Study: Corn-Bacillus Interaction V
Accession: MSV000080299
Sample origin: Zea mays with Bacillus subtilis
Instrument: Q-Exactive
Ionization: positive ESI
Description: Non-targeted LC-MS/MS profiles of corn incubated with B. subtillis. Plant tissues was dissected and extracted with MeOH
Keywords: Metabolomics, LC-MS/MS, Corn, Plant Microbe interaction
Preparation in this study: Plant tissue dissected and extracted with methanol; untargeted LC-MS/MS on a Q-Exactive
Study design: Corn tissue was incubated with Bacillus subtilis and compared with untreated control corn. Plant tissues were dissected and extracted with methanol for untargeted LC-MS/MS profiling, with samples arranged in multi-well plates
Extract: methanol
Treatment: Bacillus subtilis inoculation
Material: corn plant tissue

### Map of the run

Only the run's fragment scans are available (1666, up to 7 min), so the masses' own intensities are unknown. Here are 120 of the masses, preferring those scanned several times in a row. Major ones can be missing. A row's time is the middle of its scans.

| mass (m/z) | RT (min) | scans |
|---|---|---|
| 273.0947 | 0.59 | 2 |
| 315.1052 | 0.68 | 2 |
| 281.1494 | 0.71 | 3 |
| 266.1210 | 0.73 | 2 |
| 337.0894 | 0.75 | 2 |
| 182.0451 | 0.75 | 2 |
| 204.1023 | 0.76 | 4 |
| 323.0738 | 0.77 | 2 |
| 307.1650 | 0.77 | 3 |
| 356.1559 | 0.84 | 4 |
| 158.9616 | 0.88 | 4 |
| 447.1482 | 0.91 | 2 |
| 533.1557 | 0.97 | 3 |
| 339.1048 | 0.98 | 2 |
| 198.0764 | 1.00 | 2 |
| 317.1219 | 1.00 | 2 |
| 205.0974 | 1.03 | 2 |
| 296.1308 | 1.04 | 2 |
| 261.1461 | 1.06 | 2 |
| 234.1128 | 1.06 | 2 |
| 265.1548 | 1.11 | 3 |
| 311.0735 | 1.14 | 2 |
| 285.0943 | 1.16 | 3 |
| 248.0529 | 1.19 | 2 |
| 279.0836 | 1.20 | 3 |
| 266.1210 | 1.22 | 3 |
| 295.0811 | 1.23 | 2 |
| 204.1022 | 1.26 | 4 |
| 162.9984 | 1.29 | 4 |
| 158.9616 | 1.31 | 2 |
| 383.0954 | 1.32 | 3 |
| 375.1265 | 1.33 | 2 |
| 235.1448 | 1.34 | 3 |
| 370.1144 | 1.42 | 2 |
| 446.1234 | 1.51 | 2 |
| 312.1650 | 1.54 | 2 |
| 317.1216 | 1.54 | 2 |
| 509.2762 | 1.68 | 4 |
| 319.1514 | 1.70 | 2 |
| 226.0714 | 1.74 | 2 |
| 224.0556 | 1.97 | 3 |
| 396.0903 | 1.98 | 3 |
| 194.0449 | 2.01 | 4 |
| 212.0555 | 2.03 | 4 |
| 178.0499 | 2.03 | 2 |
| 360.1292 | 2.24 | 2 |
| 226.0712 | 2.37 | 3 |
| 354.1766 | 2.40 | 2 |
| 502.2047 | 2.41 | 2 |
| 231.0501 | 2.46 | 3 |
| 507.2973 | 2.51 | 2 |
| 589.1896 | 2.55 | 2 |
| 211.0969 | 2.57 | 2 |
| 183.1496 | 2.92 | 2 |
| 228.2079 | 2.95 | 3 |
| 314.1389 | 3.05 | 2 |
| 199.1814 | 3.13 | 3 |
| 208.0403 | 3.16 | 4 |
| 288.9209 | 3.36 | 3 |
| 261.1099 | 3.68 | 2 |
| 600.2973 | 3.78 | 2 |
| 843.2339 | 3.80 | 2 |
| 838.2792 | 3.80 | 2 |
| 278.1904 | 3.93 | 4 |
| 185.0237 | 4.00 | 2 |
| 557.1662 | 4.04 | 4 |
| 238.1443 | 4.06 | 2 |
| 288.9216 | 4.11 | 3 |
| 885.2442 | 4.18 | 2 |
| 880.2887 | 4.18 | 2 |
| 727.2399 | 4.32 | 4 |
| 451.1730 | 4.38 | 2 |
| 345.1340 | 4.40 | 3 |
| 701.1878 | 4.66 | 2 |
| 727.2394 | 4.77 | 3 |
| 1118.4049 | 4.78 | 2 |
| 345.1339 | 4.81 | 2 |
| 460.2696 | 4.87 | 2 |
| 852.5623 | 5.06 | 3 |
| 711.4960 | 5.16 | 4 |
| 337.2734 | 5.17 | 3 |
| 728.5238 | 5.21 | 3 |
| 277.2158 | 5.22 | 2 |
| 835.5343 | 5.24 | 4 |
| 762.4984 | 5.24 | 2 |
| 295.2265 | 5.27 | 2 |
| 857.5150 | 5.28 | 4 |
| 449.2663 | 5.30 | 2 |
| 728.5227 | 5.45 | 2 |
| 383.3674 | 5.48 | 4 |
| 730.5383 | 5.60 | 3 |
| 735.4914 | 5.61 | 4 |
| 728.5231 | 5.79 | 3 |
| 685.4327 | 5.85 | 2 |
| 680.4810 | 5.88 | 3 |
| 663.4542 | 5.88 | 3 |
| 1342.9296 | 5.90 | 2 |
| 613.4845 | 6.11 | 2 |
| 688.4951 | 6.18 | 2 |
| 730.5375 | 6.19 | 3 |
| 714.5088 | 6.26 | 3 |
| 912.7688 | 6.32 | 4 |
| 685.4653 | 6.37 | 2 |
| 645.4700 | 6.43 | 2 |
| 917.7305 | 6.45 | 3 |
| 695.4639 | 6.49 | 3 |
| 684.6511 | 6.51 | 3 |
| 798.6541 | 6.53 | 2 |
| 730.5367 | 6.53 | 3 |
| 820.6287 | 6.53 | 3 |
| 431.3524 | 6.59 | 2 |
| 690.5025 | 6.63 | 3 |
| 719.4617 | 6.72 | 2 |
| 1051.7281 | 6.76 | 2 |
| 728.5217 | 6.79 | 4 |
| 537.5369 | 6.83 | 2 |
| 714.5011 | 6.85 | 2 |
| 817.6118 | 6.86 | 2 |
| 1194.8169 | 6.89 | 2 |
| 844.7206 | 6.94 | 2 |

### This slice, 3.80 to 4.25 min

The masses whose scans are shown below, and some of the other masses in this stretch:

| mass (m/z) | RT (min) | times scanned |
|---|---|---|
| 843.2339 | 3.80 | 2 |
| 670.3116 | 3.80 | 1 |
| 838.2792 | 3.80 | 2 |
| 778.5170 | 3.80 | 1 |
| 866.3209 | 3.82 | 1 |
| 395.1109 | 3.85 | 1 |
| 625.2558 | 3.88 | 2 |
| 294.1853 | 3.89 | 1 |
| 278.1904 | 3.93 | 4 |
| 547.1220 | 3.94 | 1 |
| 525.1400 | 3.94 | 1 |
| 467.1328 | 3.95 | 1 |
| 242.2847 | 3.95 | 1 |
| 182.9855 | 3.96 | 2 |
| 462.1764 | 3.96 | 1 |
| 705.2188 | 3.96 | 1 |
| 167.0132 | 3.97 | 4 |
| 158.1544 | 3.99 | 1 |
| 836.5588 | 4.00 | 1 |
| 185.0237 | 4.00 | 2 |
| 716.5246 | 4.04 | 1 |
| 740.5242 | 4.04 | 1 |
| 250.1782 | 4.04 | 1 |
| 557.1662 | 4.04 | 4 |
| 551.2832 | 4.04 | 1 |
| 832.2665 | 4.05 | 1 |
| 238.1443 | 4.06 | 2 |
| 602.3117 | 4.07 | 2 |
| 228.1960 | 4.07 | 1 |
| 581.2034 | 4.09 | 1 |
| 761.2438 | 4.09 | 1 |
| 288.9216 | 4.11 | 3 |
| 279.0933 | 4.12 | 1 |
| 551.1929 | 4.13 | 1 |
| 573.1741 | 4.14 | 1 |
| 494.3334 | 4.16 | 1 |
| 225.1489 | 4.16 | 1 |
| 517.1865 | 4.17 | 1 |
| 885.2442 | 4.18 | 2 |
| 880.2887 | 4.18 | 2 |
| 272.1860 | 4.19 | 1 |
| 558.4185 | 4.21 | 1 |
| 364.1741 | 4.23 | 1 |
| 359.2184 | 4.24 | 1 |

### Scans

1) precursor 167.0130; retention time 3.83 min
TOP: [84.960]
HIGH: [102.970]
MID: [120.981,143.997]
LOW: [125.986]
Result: Reads as inorganic or metal-containing ion. Confidence 0.80.

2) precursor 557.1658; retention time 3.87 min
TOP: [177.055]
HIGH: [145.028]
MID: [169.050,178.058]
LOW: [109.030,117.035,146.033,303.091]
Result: Ion formula C28H29O12+; adduct and structure open. Confidence 0.91.
Annotated peaks: 177.055 C10H9O3+; 169.050 C8H9O4+; 145.028 C9H5O2+

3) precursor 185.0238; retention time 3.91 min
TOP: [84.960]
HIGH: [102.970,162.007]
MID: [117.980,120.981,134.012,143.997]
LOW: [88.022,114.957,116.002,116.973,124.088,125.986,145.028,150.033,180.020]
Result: Probably not a sample metabolite as such: calcium adduct ion, CaC5H9N2O3+. Confidence 0.93.

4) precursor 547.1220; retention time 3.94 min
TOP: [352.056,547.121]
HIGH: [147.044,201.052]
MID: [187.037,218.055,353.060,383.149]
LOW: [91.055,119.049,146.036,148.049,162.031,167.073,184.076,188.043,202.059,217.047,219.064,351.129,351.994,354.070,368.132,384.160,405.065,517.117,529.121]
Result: Ion C27H24NaO11+, likely [M+Na]+ of C27H24O11; structure open. Confidence 0.95.
Annotated peaks: 547.121 C27H24NaO11+ precursor; 352.056 C17H13NaO7+•; 219.064 C12H11O4+; 218.055 C10H11NaO4+•; 217.047 C10H10NaO4+; 201.052 C10H10NaO3+; 187.037 C9H8NaO3+; 147.044 C9H7O2+; 119.049 C8H7O+

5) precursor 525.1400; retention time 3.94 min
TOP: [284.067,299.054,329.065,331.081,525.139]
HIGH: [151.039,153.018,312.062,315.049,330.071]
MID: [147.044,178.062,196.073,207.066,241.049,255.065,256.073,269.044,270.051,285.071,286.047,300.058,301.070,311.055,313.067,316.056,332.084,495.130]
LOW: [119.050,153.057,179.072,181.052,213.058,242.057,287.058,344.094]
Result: Elutes with scan 4, and together they fit one molecule, C27H24O11, as [M+Na]+ there and [M+H]+ here. That would make the ion C27H25O11+.
Structure candidates for C27H24O11 [M+H]+, most likely first: COc1cc(C(=O)C(CO)Oc2c(OC)cc(-c3cc(=O)c4c(O)cc(O)cc4o3)cc2OC)ccc1O (in silico): 20%; something else: 80%
Annotated peaks: 525.139 C27H25O11+ precursor; 495.130 C26H23O10+ (CH2O lost); 331.081 C17H15O7+; 329.065 C17H13O7+; 315.049 C16H11O7+; 312.062 C17H12O6+•; 311.055 C17H11O6+; 301.070 C16H13O6+; 299.054 C16H11O6+; 284.067 C16H12O5+•; 269.044 C15H9O5+; 256.073 C15H12O4+•; 255.065 C15H11O4+; 241.049 C14H9O4+; 207.066 C11H11O4+; 196.073 C10H12O4+•; 178.062 C10H10O3+•; 153.018 C7H5O4+; 151.039 C8H7O3+; 147.044 C9H7O2+

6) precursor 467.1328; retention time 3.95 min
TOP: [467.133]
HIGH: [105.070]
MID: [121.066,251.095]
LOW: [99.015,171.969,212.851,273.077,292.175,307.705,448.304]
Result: Ion formula C23H24NaO9+; adduct and structure open. This ion alone may not settle the call.

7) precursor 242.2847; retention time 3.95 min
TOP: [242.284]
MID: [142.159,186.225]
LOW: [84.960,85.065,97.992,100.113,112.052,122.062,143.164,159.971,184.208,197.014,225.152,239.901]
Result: Ion formula C16H36N+; adduct and structure open. A better scan would help confirm this.

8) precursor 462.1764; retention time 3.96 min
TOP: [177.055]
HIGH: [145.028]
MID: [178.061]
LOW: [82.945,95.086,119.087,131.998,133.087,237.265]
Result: Likely Diferuloyl glycerol, COc1cc(C=CC(=O)OCC(O)COC(=O)C=Cc2ccc(O)c(OC)c2)ccc1O or a close isomer (C23H24O9, [M+NH4]+). Confidence 0.83.
Structure candidates for C23H24O9 [M+NH4]+, most likely first: Diferuloyl glycerol, COc1cc(C=CC(=O)OCC(O)COC(=O)C=Cc2ccc(O)c(OC)c2)ccc1O: 37%; 1,2-diferuloyl-glycerol, COc1cc(C=CC(=O)OCC(CO)OC(=O)C=Cc2ccc(O)c(OC)c2)ccc1O: 8%; something else: 55%
Annotated peaks: 177.055 C10H9O3+; 145.028 C9H5O2+

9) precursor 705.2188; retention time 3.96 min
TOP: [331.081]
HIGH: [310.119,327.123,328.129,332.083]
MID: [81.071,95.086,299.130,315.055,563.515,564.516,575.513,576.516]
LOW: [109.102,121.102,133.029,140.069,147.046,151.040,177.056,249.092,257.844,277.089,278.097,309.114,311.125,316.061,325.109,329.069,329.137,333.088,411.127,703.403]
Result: Best ion formula, uncertain: C37H37O14+. Confidence 0.51.
Annotated peaks: 331.081 C17H15O7+; 328.129 C19H20O5+•; 327.123 C19H19O5+; 315.055 C9H15O12+; 310.119 C19H18O4+•; 309.114 C19H17O4+; 95.086 C7H11+; 81.071 C6H9+

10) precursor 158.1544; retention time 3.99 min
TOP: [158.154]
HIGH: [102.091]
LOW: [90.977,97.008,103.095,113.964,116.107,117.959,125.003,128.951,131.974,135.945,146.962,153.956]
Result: Ion C9H20NO+, likely [M+H]+ of C9H19NO; structure open. Confidence 0.97.
Annotated peaks: 158.154 C9H20NO+ precursor; 102.091 C5H12NO+ (C4H8 lost)

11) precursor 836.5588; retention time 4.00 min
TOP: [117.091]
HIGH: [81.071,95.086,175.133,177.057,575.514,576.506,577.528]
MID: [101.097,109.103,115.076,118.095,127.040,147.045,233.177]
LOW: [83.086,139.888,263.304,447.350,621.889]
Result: Best ion formula, uncertain: C39H82NO17+. Confidence 0.51.
Annotated peaks: 233.177 C15H23NO+•; 177.057 C13H7N+•; 175.133 C9H19O3+; 147.045 C9H7O2+; 117.091 C6H13O2+; 115.076 C6H11O2+; 101.097 C6H13O+; 95.086 C7H11+; 83.086 C6H11+

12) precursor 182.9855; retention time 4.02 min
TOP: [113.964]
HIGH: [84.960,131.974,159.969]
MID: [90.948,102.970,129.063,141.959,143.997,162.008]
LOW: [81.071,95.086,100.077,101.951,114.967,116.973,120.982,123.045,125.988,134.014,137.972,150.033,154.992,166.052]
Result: Reads as inorganic or metal-containing ion. Confidence 0.80.

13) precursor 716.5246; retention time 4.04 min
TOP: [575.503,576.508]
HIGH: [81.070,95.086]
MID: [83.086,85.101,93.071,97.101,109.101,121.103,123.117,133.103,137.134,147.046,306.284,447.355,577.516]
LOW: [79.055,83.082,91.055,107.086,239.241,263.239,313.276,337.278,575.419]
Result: Level 3: PE 34:2 | C39H74NO8P | [M+H]+. Only the total of carbons and double bonds is known.
Annotated peaks: 575.503 C37H67O4+; 123.117 C9H15+; 109.101 C8H13+; 97.101 C7H13+; 95.086 C7H11+; 93.071 C7H9+; 85.101 C6H13+; 83.086 C6H11+; 81.070 C6H9+

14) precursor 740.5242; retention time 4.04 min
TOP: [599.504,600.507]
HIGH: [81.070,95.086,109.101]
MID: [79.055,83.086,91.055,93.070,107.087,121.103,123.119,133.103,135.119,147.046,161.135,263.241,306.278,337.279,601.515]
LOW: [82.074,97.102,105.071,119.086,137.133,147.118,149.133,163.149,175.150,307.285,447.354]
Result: PE 36:4, C41H74NO8P, [M+H]+; phosphatidylethanolamine by its class-specific fragments. Only the total of carbons and double bonds is known.
Annotated peaks: 599.504 C39H67O4+; 306.278 C20H36NO+; 149.133 C11H17+; 119.086 C9H11+; 109.101 C8H13+; 95.086 C7H11+; 93.070 C7H9+; 91.055 C7H7+; 83.086 C6H11+; 81.070 C6H9+; 79.055 C6H7+

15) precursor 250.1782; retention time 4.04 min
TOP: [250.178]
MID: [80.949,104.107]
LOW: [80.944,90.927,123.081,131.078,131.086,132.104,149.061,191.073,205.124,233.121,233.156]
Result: Ion formula C13H25NNaO2+; adduct and structure open. This ion alone may not settle the call.

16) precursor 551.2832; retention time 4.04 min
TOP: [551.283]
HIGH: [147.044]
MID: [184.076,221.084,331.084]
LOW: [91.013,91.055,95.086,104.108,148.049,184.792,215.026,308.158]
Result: Low-mass fragments fit 104.108 C5H14NO+, 95.086 C7H11+. No formula scored well. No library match.

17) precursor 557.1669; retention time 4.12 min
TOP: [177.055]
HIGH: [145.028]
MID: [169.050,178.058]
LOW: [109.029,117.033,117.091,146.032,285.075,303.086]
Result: Ion formula C28H29O12+; adduct and structure open. Confidence 0.91. Class: Cinnamic acids and derivatives.
Annotated peaks: 177.055 C10H9O3+; 169.050 C8H9O4+; 145.028 C9H5O2+

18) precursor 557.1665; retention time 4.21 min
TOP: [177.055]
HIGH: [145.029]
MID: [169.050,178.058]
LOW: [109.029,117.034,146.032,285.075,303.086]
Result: Ion formula C28H29O12+; adduct and structure open. Confidence 0.91.
Annotated peaks: 177.055 C10H9O3+; 169.050 C8H9O4+; 145.029 C9H5O2+

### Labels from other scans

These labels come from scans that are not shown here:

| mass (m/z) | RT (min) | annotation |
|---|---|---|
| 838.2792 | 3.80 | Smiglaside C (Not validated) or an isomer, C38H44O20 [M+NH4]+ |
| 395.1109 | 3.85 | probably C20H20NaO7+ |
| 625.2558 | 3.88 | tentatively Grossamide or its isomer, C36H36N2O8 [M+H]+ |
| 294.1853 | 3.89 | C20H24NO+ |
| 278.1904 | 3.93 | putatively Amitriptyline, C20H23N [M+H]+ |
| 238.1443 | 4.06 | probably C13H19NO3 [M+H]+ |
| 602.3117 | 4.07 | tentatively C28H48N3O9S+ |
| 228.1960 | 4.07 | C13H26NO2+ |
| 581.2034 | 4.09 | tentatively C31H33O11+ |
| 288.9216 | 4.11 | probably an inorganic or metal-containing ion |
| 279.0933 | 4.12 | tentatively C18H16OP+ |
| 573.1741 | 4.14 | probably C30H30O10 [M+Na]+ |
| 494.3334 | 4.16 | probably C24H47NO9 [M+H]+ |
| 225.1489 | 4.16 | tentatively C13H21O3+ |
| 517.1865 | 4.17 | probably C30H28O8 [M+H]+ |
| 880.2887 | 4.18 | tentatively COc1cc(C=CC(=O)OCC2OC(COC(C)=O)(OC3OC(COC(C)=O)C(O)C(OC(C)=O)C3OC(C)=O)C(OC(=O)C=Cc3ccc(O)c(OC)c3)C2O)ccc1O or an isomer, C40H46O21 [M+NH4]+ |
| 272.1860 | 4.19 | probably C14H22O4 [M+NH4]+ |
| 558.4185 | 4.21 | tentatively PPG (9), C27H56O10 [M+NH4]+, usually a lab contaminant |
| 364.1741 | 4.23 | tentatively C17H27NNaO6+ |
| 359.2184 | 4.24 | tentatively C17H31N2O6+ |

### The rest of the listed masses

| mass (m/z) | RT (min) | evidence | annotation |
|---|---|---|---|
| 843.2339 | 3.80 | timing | probably [M+Na]+ of the molecule that gives 838.2792 (Smiglaside C (Not validated) or an isomer) |
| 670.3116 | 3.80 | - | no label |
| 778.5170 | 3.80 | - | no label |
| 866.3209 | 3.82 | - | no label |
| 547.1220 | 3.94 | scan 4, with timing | probably [M+Na]+ of the molecule that gives 525.1400 (C27H24O11) |
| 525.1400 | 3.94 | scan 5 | probably C27H24O11 [M+H]+ |
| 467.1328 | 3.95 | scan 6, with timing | probably [M+Na]+ of the molecule that gives 462.1764 (likely Diferuloyl glycerol or an isomer) |
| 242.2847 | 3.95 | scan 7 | probably C16H36N+ |
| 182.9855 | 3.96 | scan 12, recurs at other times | probably an inorganic or metal-containing ion (perhaps background, or a peak's tail) |
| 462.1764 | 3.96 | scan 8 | likely Diferuloyl glycerol or an isomer, C23H24O9 [M+NH4]+ |
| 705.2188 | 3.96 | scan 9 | tentatively C37H37O14+ |
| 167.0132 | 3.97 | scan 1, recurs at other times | probably an inorganic or metal-containing ion (perhaps background, or a peak's tail) |
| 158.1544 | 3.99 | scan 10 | probably C9H19NO [M+H]+ |
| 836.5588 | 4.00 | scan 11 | tentatively C39H82NO17+ |
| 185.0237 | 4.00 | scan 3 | probably a calcium adduct ion |
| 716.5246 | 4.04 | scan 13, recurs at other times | PE 34:2, C39H74NO8P [M+H]+ (perhaps background, or a peak's tail) |
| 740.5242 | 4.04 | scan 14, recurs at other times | PE 36:4, C41H74NO8P [M+H]+ (perhaps background, or a peak's tail) |
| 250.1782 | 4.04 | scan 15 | probably C13H25NNaO2+ |
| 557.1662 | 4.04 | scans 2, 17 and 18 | C28H29O12+ |
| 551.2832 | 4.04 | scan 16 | no label |
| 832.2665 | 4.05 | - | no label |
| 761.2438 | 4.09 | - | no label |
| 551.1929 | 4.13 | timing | probably [M+H]+ of the molecule that gives 573.1741 (C30H30O10) |
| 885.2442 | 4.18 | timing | probably [M+Na]+ of the molecule that gives 880.2887 (C40H46O21) |

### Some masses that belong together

- At 3.80 min, 2 masses probably come from one molecule, Smiglaside C (Not validated) or an isomer (C38H44O20): 838.2792 [M+NH4]+ and 843.2339 [M+Na]+.
- At 3.94 min, 2 masses probably come from one molecule, C27H24O11: 525.1400 [M+H]+ and 547.1220 [M+Na]+.
- At 3.96 min, 2 masses probably come from one molecule, likely Diferuloyl glycerol or an isomer (C23H24O9): 462.1764 [M+NH4]+ and 467.1328 [M+Na]+.
- At 4.14 min, 2 masses probably come from one molecule, C30H30O10: 573.1741 [M+Na]+ and 551.1929 [M+H]+.
- At 4.18 min, 2 masses probably come from one molecule, tentatively COc1cc(C=CC(=O)OCC2OC(COC(C)=O)(OC3OC(COC(C)=O)C(O)C(OC(C)=O)C3OC(C)=O)C(OC(=O)C=Cc3ccc(O)c(OC)c3)C2O)ccc1O or an isomer (C40H46O21): 880.2887 [M+NH4]+ and 885.2442 [M+Na]+.